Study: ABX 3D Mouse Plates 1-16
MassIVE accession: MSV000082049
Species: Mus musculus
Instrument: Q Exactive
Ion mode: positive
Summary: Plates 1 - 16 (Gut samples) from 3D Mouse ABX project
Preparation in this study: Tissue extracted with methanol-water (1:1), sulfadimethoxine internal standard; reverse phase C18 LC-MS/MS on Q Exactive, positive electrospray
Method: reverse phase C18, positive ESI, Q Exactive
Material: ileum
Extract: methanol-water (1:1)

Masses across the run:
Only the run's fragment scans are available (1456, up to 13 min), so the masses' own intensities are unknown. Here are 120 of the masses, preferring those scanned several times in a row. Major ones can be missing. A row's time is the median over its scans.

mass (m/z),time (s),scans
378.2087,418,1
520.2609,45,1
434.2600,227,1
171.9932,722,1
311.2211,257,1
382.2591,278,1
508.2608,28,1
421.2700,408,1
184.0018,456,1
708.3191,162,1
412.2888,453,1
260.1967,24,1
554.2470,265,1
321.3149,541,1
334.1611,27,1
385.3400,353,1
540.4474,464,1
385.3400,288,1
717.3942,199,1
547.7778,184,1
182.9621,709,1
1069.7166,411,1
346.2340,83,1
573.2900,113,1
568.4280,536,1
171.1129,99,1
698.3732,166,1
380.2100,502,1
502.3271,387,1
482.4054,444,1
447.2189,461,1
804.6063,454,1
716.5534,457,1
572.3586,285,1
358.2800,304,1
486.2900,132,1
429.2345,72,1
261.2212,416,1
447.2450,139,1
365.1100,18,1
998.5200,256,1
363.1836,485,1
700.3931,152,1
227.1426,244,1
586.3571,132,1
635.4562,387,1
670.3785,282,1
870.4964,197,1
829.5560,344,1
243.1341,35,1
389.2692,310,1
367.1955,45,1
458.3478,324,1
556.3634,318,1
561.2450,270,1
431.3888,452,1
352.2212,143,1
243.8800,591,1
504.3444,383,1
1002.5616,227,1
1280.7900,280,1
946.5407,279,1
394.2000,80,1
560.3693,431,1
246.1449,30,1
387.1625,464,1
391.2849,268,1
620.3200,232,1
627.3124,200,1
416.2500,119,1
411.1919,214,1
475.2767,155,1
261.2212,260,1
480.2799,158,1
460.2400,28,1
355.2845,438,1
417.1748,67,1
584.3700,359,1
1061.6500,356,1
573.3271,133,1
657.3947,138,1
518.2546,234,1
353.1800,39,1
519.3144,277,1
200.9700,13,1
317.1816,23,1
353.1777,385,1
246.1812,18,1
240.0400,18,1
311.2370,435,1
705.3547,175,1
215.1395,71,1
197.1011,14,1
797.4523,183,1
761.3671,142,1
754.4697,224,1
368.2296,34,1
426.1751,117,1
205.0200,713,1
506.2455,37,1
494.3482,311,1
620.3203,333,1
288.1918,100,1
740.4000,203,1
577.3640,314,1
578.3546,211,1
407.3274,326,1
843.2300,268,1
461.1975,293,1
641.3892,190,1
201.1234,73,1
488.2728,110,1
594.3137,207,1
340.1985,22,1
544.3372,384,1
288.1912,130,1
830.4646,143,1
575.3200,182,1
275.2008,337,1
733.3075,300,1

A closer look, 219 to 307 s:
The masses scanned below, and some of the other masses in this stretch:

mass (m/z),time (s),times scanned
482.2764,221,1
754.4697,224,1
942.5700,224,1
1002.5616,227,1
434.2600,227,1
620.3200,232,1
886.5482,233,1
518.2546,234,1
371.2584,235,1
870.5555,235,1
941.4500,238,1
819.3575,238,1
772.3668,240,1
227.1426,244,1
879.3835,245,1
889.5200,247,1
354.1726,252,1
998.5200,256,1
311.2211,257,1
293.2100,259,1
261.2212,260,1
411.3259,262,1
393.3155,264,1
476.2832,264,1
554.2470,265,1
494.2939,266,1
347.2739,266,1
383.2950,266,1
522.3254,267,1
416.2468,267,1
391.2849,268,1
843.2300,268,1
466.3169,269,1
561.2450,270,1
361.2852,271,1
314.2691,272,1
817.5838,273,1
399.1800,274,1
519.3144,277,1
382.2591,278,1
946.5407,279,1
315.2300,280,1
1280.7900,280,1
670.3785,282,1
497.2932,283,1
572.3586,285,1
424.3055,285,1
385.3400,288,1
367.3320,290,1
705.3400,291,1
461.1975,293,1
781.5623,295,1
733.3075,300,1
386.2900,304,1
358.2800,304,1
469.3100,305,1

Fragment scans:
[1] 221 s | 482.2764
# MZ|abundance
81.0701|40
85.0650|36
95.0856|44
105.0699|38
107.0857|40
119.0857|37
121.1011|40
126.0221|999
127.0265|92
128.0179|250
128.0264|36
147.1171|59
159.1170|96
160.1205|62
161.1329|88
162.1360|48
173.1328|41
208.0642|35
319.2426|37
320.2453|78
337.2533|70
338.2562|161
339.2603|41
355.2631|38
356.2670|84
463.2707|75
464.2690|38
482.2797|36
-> Low-mass fragments fit 161.1329 C12H17+, 159.1170 C12H15+, 147.1171 C11H15+.

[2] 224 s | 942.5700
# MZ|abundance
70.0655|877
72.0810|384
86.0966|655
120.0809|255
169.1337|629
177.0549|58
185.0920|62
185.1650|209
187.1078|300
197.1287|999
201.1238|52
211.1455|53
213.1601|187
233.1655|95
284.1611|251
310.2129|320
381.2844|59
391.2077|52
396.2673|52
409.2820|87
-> Low-mass fragments fit 169.1337 C9H17N2O+, 120.0809 C8H10N+, 86.0966 C5H12N+, 72.0810 C4H10N+, 70.0655 C4H8N+.

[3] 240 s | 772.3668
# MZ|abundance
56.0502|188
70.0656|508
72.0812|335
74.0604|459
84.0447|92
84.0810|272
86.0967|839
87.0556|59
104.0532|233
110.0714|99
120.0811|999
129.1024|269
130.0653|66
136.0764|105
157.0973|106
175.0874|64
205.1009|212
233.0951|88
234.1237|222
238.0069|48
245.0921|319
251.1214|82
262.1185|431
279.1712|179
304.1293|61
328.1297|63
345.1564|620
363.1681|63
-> The ion is C37H54N7O9S+. Estimated probability 0.98.
Peak assignments: 56.0502: C3H6N+; 70.0656: C4H8N+; 72.0812: C4H10N+; 74.0604: C3H8NO+; 84.0447: C4H6NO+; 84.0810: C5H10N+; 86.0967: C5H12N+; 87.0556: C3H7N2O+; 104.0532: C4H10NS+; 110.0714: C5H8N3+; 120.0811: C8H10N+; 130.0653: C9H8N+; 136.0764: C8H10NO+; 157.0973: C7H13N2O2+; 175.0874: C10H11N2O+; 234.1237: C12H16N3O2+; 251.1214: C13H19N2OS+; 262.1185: C13H16N3O3+; 279.1712: C15H23N2O3+

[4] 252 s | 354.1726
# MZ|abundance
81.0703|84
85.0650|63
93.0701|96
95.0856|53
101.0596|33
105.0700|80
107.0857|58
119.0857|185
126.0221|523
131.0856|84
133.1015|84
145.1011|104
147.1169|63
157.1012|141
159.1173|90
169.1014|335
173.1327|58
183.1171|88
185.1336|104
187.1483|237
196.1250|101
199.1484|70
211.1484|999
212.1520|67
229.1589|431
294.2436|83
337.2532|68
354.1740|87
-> Formula C18H27NO4S ([M+H]+), rings plus double bonds: 6. No structure assigned.
Peak assignments: 81.0703: C6H9+; 85.0650: C5H9O+; 93.0701: C7H9+; 95.0856: C7H11+; 105.0700: C8H9+; 107.0857: C8H11+; 119.0857: C9H11+; 126.0221: C2H8NO3S+; 131.0856: C10H11+; 133.1015: C10H13+; 145.1011: C11H13+; 147.1169: C11H15+; 157.1012: C12H13+ (C6H15NO4S lost); 159.1173: C12H15+ (C6H13NO4S lost); 169.1014: C13H13+; 173.1327: C13H17+ (C5H11NO4S lost); 183.1171: C14H15+; 185.1336: C14H17+ (C4H11NO4S lost); 187.1483: C14H19+ (C4H9NO4S lost); 196.1250: C15H16+•; 199.1484: C15H19+ (C3H9NO4S lost); 211.1484: C16H19+; 229.1589: C16H21O+ (C2H7NO3S lost); 354.1740: precursor

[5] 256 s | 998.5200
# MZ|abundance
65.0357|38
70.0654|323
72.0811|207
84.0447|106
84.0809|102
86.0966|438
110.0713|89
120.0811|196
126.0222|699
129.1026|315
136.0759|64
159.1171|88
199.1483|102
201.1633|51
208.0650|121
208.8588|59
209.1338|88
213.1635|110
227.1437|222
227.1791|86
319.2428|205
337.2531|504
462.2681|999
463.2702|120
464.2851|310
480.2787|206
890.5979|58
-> Low-mass fragments fit 159.1171 C12H15+, 136.0759 C8H10NO+, 120.0811 C8H10N+, 110.0713 C5H8N3+, 86.0966 C5H12N+, 84.0809 C5H10N+, 84.0447 C4H6NO+, 72.0811 C4H10N+, 70.0654 C4H8N+.

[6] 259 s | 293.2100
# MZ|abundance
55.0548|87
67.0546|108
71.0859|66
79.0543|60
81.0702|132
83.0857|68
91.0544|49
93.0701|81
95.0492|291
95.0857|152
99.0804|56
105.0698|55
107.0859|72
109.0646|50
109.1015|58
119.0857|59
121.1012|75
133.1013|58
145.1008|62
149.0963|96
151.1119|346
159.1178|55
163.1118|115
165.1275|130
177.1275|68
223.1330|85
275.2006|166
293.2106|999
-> The ion is C18H29O3+. Estimated probability 1.00.
Peak assignments: 55.0548: C4H7+; 67.0546: C5H7+; 71.0859: C5H11+; 79.0543: C6H7+; 81.0702: C6H9+; 83.0857: C6H11+; 91.0544: C7H7+; 93.0701: C7H9+; 95.0492: C6H7O+ (C12H22O2 lost); 95.0857: C7H11+ (C11H18O3 lost); 99.0804: C6H11O+ (C12H18O2 lost); 105.0698: C8H9+ (C10H20O3 lost); 107.0859: C8H11+ (C10H18O3 lost); 109.0646: C7H9O+ (C11H20O2 lost); 109.1015: C8H13+ (C10H16O3 lost); 119.0857: C9H11+ (C9H18O3 lost); 121.1012: C9H13+ (C9H16O3 lost); 133.1013: C10H13+ (C8H16O3 lost); 145.1008: C11H13+ (C7H16O3 lost); 149.0963: C10H13O+ (C8H16O2 lost); 151.1119: C10H15O+ (C8H14O2 lost); 159.1178: C12H15+ (C6H14O3 lost); 163.1118: C11H15O+ (C7H14O2 lost); 165.1275: C11H17O+ (C7H12O2 lost); 177.1275: C12H17O+ (C6H12O2 lost); 223.1330: C13H19O3+ (C5H10 lost); 275.2006: C18H27O2+ (H2O lost); 293.2106: precursor

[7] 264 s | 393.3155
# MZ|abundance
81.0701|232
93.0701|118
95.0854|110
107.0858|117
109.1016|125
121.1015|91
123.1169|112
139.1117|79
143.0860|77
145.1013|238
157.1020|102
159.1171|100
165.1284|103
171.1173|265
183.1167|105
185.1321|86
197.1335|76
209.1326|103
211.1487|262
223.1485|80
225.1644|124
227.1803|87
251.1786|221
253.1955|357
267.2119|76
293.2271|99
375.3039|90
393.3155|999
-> Level 4: C28H41O+.
Peak assignments: 81.0701: C6H9+; 93.0701: C7H9+; 95.0854: C7H11+; 107.0858: C8H11+; 109.1016: C8H13+; 121.1015: C9H13+; 123.1169: C9H15+; 139.1117: C9H15O+; 143.0860: C11H11+; 145.1013: C11H13+; 157.1020: C12H13+; 159.1171: C12H15+; 165.1284: C11H17O+; 171.1173: C13H15+; 183.1167: C14H15+; 185.1321: C14H17+; 197.1335: C15H17+ (C13H24O lost); 209.1326: C16H17+ (C12H24O lost); 211.1487: C16H19+ (C12H22O lost); 223.1485: C17H19+ (C11H22O lost); 225.1644: C17H21+ (C11H20O lost); 227.1803: C17H23+ (C11H18O lost); 253.1955: C19H25+ (C9H16O lost); 267.2119: C20H27+ (C8H14O lost); 293.2271: C22H29+ (C6H12O lost); 375.3039: C28H39+ (H2O lost); 393.3155: precursor

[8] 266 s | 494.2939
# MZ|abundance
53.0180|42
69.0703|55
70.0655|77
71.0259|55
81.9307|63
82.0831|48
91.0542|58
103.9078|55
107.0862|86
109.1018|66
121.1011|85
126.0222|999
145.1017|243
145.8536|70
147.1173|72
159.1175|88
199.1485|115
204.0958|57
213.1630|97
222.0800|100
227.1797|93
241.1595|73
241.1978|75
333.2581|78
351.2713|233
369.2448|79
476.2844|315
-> C27H44NO5S+; most likely C27H47NO7S as [M+H-2H2O]+. No structure assigned. Estimated probability 0.84.
Ranked candidates: 0.15 CC(CCCC(=O)NCCS(=O)(=O)O)C1CCC2C3C(O)CC4CC(O)CCC4(C)C3CC(O)C12C as [M+H-2H2O]+ (in silico); 0.13 CC(C1CC1C(=O)NCCS(=O)(=O)O)C1CCC2C3C(O)CC4CC(O)CCC4(C)C3CCC12C as [M+H-H2O]+; 0.72 none of these
Peak assignments: 69.0703: C5H9+; 70.0655: C4H8N+; 91.0542: C7H7+; 107.0862: C8H11+; 109.1018: C8H13+; 121.1011: C9H13+; 126.0222: C2H8NO3S+; 145.1017: C11H13+; 147.1173: C11H15+; 159.1175: C12H15+; 199.1485: C15H19+; 222.0800: C8H16NO4S+; 227.1797: C17H23+; 241.1595: C17H21O+; 241.1978: C15H29S+; 333.2581: C25H33+; 351.2713: C22H39OS+ (C5H5NO4 lost); 369.2448: C21H37O3S+ (C6H7NO2 lost); 476.2844: C27H42NO4S+ (H2O lost)

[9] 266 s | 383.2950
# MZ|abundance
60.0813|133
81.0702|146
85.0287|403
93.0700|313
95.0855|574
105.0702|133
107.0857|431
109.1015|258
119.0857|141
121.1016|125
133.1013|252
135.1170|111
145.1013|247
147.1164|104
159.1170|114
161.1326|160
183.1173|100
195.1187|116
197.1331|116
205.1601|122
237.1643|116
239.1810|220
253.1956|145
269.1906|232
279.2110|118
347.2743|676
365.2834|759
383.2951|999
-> The ion is C26H39O2+. Estimated probability 0.99.
Peak assignments: 81.0702: C6H9+; 85.0287: C4H5O2+; 93.0700: C7H9+; 95.0855: C7H11+; 105.0702: C8H9+; 107.0857: C8H11+; 109.1015: C8H13+; 119.0857: C9H11+; 121.1016: C9H13+; 133.1013: C10H13+; 135.1170: C10H15+; 145.1013: C11H13+; 147.1164: C11H15+; 159.1170: C12H15+; 161.1326: C12H17+; 183.1173: C14H15+; 197.1331: C15H17+ (C11H22O2 lost); 237.1643: C18H21+ (C8H18O2 lost); 253.1956: C19H25+ (C7H14O2 lost); 269.1906: C19H25O+ (C7H14O lost); 279.2110: C21H27+ (C5H12O2 lost); 347.2743: C26H35+ (2 H2O lost); 365.2834: C26H37O+ (H2O lost); 383.2951: precursor

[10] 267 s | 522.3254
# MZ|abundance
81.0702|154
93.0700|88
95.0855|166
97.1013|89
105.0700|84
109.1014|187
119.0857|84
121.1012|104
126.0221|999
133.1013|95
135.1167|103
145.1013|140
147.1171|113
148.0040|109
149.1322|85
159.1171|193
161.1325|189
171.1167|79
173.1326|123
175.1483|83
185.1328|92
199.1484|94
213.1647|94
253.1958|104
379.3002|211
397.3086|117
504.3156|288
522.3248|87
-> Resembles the [M+H-2H2O]+ spectrum of (((7a,12b)-7,12-dihydroxy-24-oxocholan-24-yl)amino)ethanesulfonic acid (CC(CCC(=O)NCCS(=O)(=O)O)C1CCC2C3C(O)CC4CCCCC4(C)C3CC(O)C12C, m/z 464.2829); the precursor differs by +C3H6O. That gives C29H48NO5S+. The link is tentative.
Peak assignments: 81.0702: C6H9+; 93.0700: C7H9+; 95.0855: C7H11+; 105.0700: C8H9+; 109.1014: C8H13+; 119.0857: C9H11+; 121.1012: C9H13+; 126.0221: C2H8NO3S+; 133.1013: C10H13+; 135.1167: C10H15+; 145.1013: C11H13+; 147.1171: C11H15+; 149.1322: C11H17+; 159.1171: C12H15+; 161.1325: C12H17+; 171.1167: C13H15+; 173.1326: C13H17+; 175.1483: C13H19+; 185.1328: C14H17+; 199.1484: C15H19+; 213.1647: C16H21+; 379.3002: C27H39O+; 522.3248: precursor

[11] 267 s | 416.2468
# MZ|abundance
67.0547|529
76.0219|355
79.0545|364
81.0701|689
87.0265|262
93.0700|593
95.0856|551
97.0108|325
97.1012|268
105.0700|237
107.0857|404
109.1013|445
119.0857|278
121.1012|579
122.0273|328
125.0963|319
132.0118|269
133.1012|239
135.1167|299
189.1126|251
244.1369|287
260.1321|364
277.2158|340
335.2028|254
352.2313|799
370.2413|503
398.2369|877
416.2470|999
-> The ion is C21H38NO5S+. Estimated probability 0.99.
Peak assignments: 67.0547: C5H7+; 76.0219: C2H6NS+; 79.0545: C6H7+; 81.0701: C6H9+; 87.0265: C4H7S+; 93.0700: C7H9+; 95.0856: C7H11+; 97.0108: C5H5S+; 97.1012: C7H13+; 105.0700: C8H9+; 107.0857: C8H11+; 109.1013: C8H13+; 119.0857: C9H11+; 121.1012: C9H13+; 122.0273: C3H8NO2S+; 125.0963: C8H13O+; 132.0118: C4H6NO2S+; 133.1012: C10H13+; 135.1167: C10H15+; 189.1126: C9H17O4+; 244.1369: C12H22NO2S+ (C9H16O3 lost); 260.1321: C12H22NO3S+ (C9H16O2 lost); 277.2158: C18H29O2+ (C3H9NO3S lost); 352.2313: C20H34NO2S+ (CH2O2 + H2O lost); 370.2413: C20H36NO3S+ (CH2O2 lost); 398.2369: C21H36NO4S+ (H2O lost); 416.2470: precursor

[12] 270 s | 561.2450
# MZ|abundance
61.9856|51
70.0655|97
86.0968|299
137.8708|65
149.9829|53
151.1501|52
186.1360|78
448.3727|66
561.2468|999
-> Low-mass fragments fit 86.0968 C5H12N+, 70.0655 C4H8N+. Formula candidates: C28H37N2O10+, score 0.10.

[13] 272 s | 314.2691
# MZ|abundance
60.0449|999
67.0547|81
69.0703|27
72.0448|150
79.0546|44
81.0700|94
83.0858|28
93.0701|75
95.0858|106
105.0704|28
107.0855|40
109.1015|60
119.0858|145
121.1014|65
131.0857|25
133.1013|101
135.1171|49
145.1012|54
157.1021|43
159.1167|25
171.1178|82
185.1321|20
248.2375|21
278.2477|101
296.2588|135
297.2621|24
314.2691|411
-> The ion is C18H36NO3+. Estimated probability 1.00.
Ranked candidates for C18H35NO3 [M+H]+: 0.06 12-[5-hydroxy-6-(hydroxymethyl)piperidin-2-yl]dodecan-2-one, CC(=O)CCCCCCCCCCC1CCC(O)C(CO)N1; 0.05 Prosopinine, CCC(=O)CCCCCCCCCC1CCC(O)C(CO)N1; 0.04 12-[5-hydroxy-6-(hydroxymethyl)piperidin-2-yl]dodecan-6-one, CCCCCC(=O)CCCCCCC1CCC(O)C(CO)N1; 0.85 none of these
Peak assignments: 60.0449: C2H6NO+; 67.0547: C5H7+; 72.0448: C3H6NO+; 79.0546: C6H7+; 81.0700: C6H9+; 93.0701: C7H9+; 95.0858: C7H11+; 107.0855: C8H11+; 109.1015: C8H13+; 119.0858: C9H11+; 121.1014: C9H13+; 133.1013: C10H13+; 135.1171: C10H15+; 145.1012: C11H13+; 157.1021: C12H13+; 171.1178: C13H15+; 278.2477: C18H32NO+ (2 H2O lost); 296.2588: C18H34NO2+ (H2O lost); 314.2691: precursor

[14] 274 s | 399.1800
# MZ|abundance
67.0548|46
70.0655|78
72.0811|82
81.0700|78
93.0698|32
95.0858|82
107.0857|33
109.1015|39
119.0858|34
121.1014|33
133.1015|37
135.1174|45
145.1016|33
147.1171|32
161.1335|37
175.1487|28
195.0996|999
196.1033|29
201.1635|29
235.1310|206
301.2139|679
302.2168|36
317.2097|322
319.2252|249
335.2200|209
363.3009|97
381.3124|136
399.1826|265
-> C18H32NaO6S+; most likely C18H32O6S as [M+Na]+. No structure assigned. Estimated probability 0.94.
Peak assignments: 67.0548: C5H7+; 81.0700: C6H9+; 95.0858: C7H11+; 135.1174: C10H15+; 195.0996: C9H16NaO3+; 235.1310: C12H20NaO3+ (C6H12O3S lost); 301.2139: C18H30NaO2+ (H2O4S lost); 317.2097: C18H30NaO3+ (H2O3S lost); 319.2252: C18H32NaO3+ (SO3 lost); 335.2200: C18H32NaO4+ (O2S lost); 399.1826: precursor

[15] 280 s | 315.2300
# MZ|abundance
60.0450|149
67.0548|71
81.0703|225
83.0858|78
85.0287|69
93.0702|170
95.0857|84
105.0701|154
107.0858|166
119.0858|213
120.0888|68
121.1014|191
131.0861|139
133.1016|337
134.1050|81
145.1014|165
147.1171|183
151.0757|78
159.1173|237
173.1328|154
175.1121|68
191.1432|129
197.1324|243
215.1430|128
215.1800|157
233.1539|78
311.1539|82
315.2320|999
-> The ion is C21H31O2+. Estimated probability 1.00.
Ranked candidates: 0.11 Alfaxalone, CC(=O)C1CCC2C3CCC4CC(O)CCC4(C)C3C(=O)CC12C as [M+H-H2O]+; 0.06 5beta-dihydrodeoxycorticosterone, CC12CCC(=O)CC1CCC1C2CCC2(C)C(C(=O)CO)CCC12 as [M+H-H2O]+; 0.05 Tetrahydrocorticosterone, CC12CC(O)C3C(CCC4CC(O)CCC43C)C1CCC2C(=O)CO as [M+H-2H2O]+; 0.78 none of these
Peak assignments: 67.0548: C5H7+; 81.0703: C6H9+; 83.0858: C6H11+; 85.0287: C4H5O2+; 93.0702: C7H9+; 95.0857: C7H11+; 105.0701: C8H9+; 107.0858: C8H11+; 119.0858: C9H11+ (C12H20O2 lost); 121.1014: C9H13+ (C12H18O2 lost); 131.0861: C10H11+ (C11H20O2 lost); 133.1016: C10H13+ (C11H18O2 lost); 145.1014: C11H13+ (C10H18O2 lost); 147.1171: C11H15+ (C10H16O2 lost); 151.0757: C9H11O2+ (C12H20 lost); 159.1173: C12H15+ (C9H16O2 lost); 173.1328: C13H17+ (C8H14O2 lost); 175.1121: C12H15O+ (C9H16O lost); 191.1432: C13H19O+ (C8H12O lost); 197.1324: C15H17+ (C6H14O2 lost); 215.1430: C15H19O+ (C6H12O lost); 215.1800: C16H23+ (C5H8O2 lost); 233.1539: C15H21O2+ (C6H10 lost); 315.2320: precursor

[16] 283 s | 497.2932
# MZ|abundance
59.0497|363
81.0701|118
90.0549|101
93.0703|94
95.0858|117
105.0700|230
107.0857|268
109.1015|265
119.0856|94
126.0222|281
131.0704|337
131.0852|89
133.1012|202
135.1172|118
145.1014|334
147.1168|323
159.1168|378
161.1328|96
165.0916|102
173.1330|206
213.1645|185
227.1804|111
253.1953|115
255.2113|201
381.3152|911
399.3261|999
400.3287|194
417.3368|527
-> The ion is C27H45O6S+. Estimated probability 1.00. Class: Steroids and steroid derivatives.
Peak assignments: 59.0497: C3H7O+; 81.0701: C6H9+; 93.0703: C7H9+; 95.0858: C7H11+; 105.0700: C8H9+; 107.0857: C8H11+; 109.1015: C8H13+; 119.0856: C9H11+; 131.0704: C6H11O3+; 131.0852: C10H11+; 133.1012: C10H13+; 135.1172: C10H15+; 145.1014: C11H13+; 147.1168: C11H15+; 159.1168: C12H15+; 161.1328: C12H17+; 165.0916: C10H13O2+; 173.1330: C13H17+; 213.1645: C16H21+; 227.1804: C17H23+; 253.1953: C19H25+; 255.2113: C19H27+; 399.3261: C27H43O2+ (H2O4S lost); 417.3368: C27H45O3+ (SO3 lost)

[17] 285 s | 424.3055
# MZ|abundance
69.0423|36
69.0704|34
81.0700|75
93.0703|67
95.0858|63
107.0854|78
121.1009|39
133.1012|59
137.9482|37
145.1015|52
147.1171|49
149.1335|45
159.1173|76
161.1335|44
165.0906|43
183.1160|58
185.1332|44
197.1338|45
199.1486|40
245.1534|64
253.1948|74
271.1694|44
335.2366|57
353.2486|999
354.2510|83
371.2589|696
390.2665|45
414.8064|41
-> The ion is C24H42NO5+. Estimated probability 1.00.
Peak assignments: 81.0700: C6H9+; 93.0703: C7H9+; 95.0858: C7H11+; 107.0854: C8H11+; 133.1012: C10H13+; 145.1015: C11H13+; 147.1171: C11H15+; 149.1335: C11H17+; 159.1173: C12H15+; 161.1335: C12H17+; 165.0906: C10H13O2+; 185.1332: C14H17+; 197.1338: C15H17+; 199.1486: C15H19+; 335.2366: C24H31O+; 353.2486: C24H33O2+; 371.2589: C24H35O3+ (2 H2O + NH3 lost)

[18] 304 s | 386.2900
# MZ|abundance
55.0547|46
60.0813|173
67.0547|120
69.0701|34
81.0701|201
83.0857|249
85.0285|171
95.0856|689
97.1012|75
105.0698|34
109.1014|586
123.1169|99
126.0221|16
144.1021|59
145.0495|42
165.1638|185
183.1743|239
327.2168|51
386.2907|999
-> C21H40NO5+; most likely C21H39NO5 as [M+H]+. No structure assigned. Estimated probability 0.83.
Peak assignments: 55.0547: C4H7+; 60.0813: C3H10N+; 67.0547: C5H7+; 69.0701: C5H9+; 81.0701: C6H9+; 83.0857: C6H11+; 85.0285: C4H5O2+; 95.0856: C7H11+; 97.1012: C7H13+; 105.0698: C8H9+; 109.1014: C8H13+; 123.1169: C9H15+; 144.1021: C7H14NO2+; 145.0495: C6H9O4+; 165.1638: C12H21+; 183.1743: C12H23O+; 327.2168: C18H31O5+ (C3H9N lost); 386.2907: precursor

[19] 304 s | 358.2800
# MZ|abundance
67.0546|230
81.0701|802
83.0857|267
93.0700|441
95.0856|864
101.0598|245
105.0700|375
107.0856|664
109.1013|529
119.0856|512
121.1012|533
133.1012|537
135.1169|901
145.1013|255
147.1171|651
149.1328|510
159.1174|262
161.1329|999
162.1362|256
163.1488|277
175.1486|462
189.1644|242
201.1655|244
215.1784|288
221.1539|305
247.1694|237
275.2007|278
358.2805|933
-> Low-mass fragments fit 149.1328 C11H17+, 147.1171 C11H15+, 145.1013 C11H13+, 135.1169 C10H15+, 133.1012 C10H13+, 121.1012 C9H13+, 119.0856 C9H11+, 109.1013 C8H13+, 107.0856 C8H11+, 105.0700 C8H9+, 101.0598 C5H9O2+, 95.0856 C7H11+, 93.0700 C7H9+, 83.0857 C6H11+, 81.0701 C6H9+, 67.0546 C5H7+.

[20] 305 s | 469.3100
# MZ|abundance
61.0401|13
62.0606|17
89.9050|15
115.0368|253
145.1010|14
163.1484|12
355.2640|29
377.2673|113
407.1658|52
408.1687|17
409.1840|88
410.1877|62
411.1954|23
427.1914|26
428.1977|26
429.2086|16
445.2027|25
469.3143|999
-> Low-mass fragments fit 145.1010 C11H13+, 62.0606 C2H8NO+.

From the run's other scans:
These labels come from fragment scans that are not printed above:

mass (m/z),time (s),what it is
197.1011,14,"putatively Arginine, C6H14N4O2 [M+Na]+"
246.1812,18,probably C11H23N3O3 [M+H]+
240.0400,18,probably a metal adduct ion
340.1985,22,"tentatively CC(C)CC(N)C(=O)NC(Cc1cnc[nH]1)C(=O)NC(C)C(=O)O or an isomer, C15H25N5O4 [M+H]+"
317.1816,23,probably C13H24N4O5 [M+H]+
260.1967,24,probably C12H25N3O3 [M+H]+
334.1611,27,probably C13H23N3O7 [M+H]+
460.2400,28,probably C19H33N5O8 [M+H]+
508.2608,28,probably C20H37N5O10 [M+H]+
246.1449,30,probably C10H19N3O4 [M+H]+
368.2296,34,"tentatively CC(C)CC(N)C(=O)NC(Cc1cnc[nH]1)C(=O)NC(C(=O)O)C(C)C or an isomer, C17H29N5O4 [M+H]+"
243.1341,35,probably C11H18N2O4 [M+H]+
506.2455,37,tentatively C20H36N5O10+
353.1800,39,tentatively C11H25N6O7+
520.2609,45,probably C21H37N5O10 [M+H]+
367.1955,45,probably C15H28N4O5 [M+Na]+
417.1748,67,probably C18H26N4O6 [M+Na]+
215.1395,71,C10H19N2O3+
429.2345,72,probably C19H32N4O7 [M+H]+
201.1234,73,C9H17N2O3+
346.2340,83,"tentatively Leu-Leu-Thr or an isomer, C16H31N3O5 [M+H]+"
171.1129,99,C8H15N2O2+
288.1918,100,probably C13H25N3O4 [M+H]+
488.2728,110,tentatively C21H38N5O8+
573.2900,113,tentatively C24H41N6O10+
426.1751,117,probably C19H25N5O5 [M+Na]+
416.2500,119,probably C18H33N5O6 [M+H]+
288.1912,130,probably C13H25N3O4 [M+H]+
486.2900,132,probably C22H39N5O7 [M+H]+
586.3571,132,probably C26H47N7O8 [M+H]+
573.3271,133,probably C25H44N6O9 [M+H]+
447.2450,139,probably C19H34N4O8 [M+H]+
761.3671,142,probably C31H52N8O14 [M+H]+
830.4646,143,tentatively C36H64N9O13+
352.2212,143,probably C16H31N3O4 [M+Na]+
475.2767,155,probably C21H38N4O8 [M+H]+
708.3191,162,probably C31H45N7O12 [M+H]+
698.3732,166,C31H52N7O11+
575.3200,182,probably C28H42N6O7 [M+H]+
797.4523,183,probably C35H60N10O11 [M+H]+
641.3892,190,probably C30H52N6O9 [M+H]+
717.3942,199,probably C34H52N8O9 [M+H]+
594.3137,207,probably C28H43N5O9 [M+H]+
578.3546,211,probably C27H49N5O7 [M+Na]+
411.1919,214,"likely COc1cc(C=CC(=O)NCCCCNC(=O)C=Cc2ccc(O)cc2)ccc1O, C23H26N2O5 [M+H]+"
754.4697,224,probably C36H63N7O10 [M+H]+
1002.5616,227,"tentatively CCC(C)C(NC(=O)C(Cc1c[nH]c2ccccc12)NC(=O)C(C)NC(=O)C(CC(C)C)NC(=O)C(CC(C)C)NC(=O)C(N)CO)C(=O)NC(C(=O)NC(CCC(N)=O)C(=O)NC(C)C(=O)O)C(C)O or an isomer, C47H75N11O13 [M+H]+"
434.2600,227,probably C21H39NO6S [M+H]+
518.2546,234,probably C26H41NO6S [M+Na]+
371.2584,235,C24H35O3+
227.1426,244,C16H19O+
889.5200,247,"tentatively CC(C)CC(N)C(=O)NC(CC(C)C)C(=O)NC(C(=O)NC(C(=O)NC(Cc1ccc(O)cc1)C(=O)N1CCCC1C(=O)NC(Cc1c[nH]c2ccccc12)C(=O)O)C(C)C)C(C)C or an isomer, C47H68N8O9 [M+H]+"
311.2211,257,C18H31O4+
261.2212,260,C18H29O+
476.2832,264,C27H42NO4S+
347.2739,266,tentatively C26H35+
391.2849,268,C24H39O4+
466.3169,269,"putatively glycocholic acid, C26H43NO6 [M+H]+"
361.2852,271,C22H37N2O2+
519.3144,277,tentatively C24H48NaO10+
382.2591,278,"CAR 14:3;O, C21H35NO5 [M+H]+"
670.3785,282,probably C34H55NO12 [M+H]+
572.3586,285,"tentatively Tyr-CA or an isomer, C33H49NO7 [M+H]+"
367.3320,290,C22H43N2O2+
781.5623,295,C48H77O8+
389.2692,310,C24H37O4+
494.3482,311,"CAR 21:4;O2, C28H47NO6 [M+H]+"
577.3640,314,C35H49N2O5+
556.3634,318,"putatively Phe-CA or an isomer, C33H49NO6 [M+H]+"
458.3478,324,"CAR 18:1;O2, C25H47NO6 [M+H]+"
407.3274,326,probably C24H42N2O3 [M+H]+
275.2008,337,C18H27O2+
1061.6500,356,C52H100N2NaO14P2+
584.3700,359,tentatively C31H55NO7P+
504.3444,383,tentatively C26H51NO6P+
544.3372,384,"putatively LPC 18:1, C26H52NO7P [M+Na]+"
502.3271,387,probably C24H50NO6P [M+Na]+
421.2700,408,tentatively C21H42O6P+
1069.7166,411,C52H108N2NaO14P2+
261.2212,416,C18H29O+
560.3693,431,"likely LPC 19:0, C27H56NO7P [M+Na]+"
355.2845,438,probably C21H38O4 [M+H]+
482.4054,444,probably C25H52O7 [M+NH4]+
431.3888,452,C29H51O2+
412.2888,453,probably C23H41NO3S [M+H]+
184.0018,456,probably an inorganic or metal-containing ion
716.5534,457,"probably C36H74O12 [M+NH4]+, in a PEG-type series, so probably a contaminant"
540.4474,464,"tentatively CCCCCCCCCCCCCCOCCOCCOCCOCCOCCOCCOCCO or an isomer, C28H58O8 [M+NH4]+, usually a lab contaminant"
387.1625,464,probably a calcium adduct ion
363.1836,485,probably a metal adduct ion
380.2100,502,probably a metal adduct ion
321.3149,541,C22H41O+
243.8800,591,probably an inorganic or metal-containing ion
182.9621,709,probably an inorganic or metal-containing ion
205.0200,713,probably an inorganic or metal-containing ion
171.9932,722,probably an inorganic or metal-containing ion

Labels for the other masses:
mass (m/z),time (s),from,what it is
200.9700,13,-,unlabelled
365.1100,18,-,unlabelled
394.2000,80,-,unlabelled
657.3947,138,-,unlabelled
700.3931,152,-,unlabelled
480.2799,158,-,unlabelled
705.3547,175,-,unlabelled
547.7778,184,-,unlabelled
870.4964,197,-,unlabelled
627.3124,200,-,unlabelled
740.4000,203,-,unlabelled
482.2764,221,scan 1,unlabelled
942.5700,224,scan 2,unlabelled
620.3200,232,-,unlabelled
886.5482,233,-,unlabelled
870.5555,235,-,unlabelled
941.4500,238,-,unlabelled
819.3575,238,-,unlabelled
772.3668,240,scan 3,C37H54N7O9S+
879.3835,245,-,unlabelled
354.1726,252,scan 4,probably C18H27NO4S [M+H]+
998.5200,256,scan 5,unlabelled
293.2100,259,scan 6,C18H29O3+
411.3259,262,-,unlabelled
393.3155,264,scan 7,C28H41O+
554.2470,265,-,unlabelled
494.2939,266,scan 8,probably C27H47NO7S [M+H-2H2O]+
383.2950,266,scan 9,C26H39O2+
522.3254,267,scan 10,C29H48NO5S+
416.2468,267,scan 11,C21H38NO5S+
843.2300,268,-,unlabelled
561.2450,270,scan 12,unlabelled
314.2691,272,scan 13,C18H36NO3+
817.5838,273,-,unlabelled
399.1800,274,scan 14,probably C18H32O6S [M+Na]+
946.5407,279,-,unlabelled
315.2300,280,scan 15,C21H31O2+
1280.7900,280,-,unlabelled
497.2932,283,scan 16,C27H45O6S+
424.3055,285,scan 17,C24H42NO5+
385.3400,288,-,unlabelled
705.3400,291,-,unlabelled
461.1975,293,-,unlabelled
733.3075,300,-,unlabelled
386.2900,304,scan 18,probably C21H39NO5 [M+H]+
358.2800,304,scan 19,unlabelled
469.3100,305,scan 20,unlabelled
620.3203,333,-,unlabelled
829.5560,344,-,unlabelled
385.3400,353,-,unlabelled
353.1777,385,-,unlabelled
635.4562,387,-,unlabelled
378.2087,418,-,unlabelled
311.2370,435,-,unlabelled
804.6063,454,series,"likely a PEG-type polymer or detergent, in a series with steps of C2H4O"
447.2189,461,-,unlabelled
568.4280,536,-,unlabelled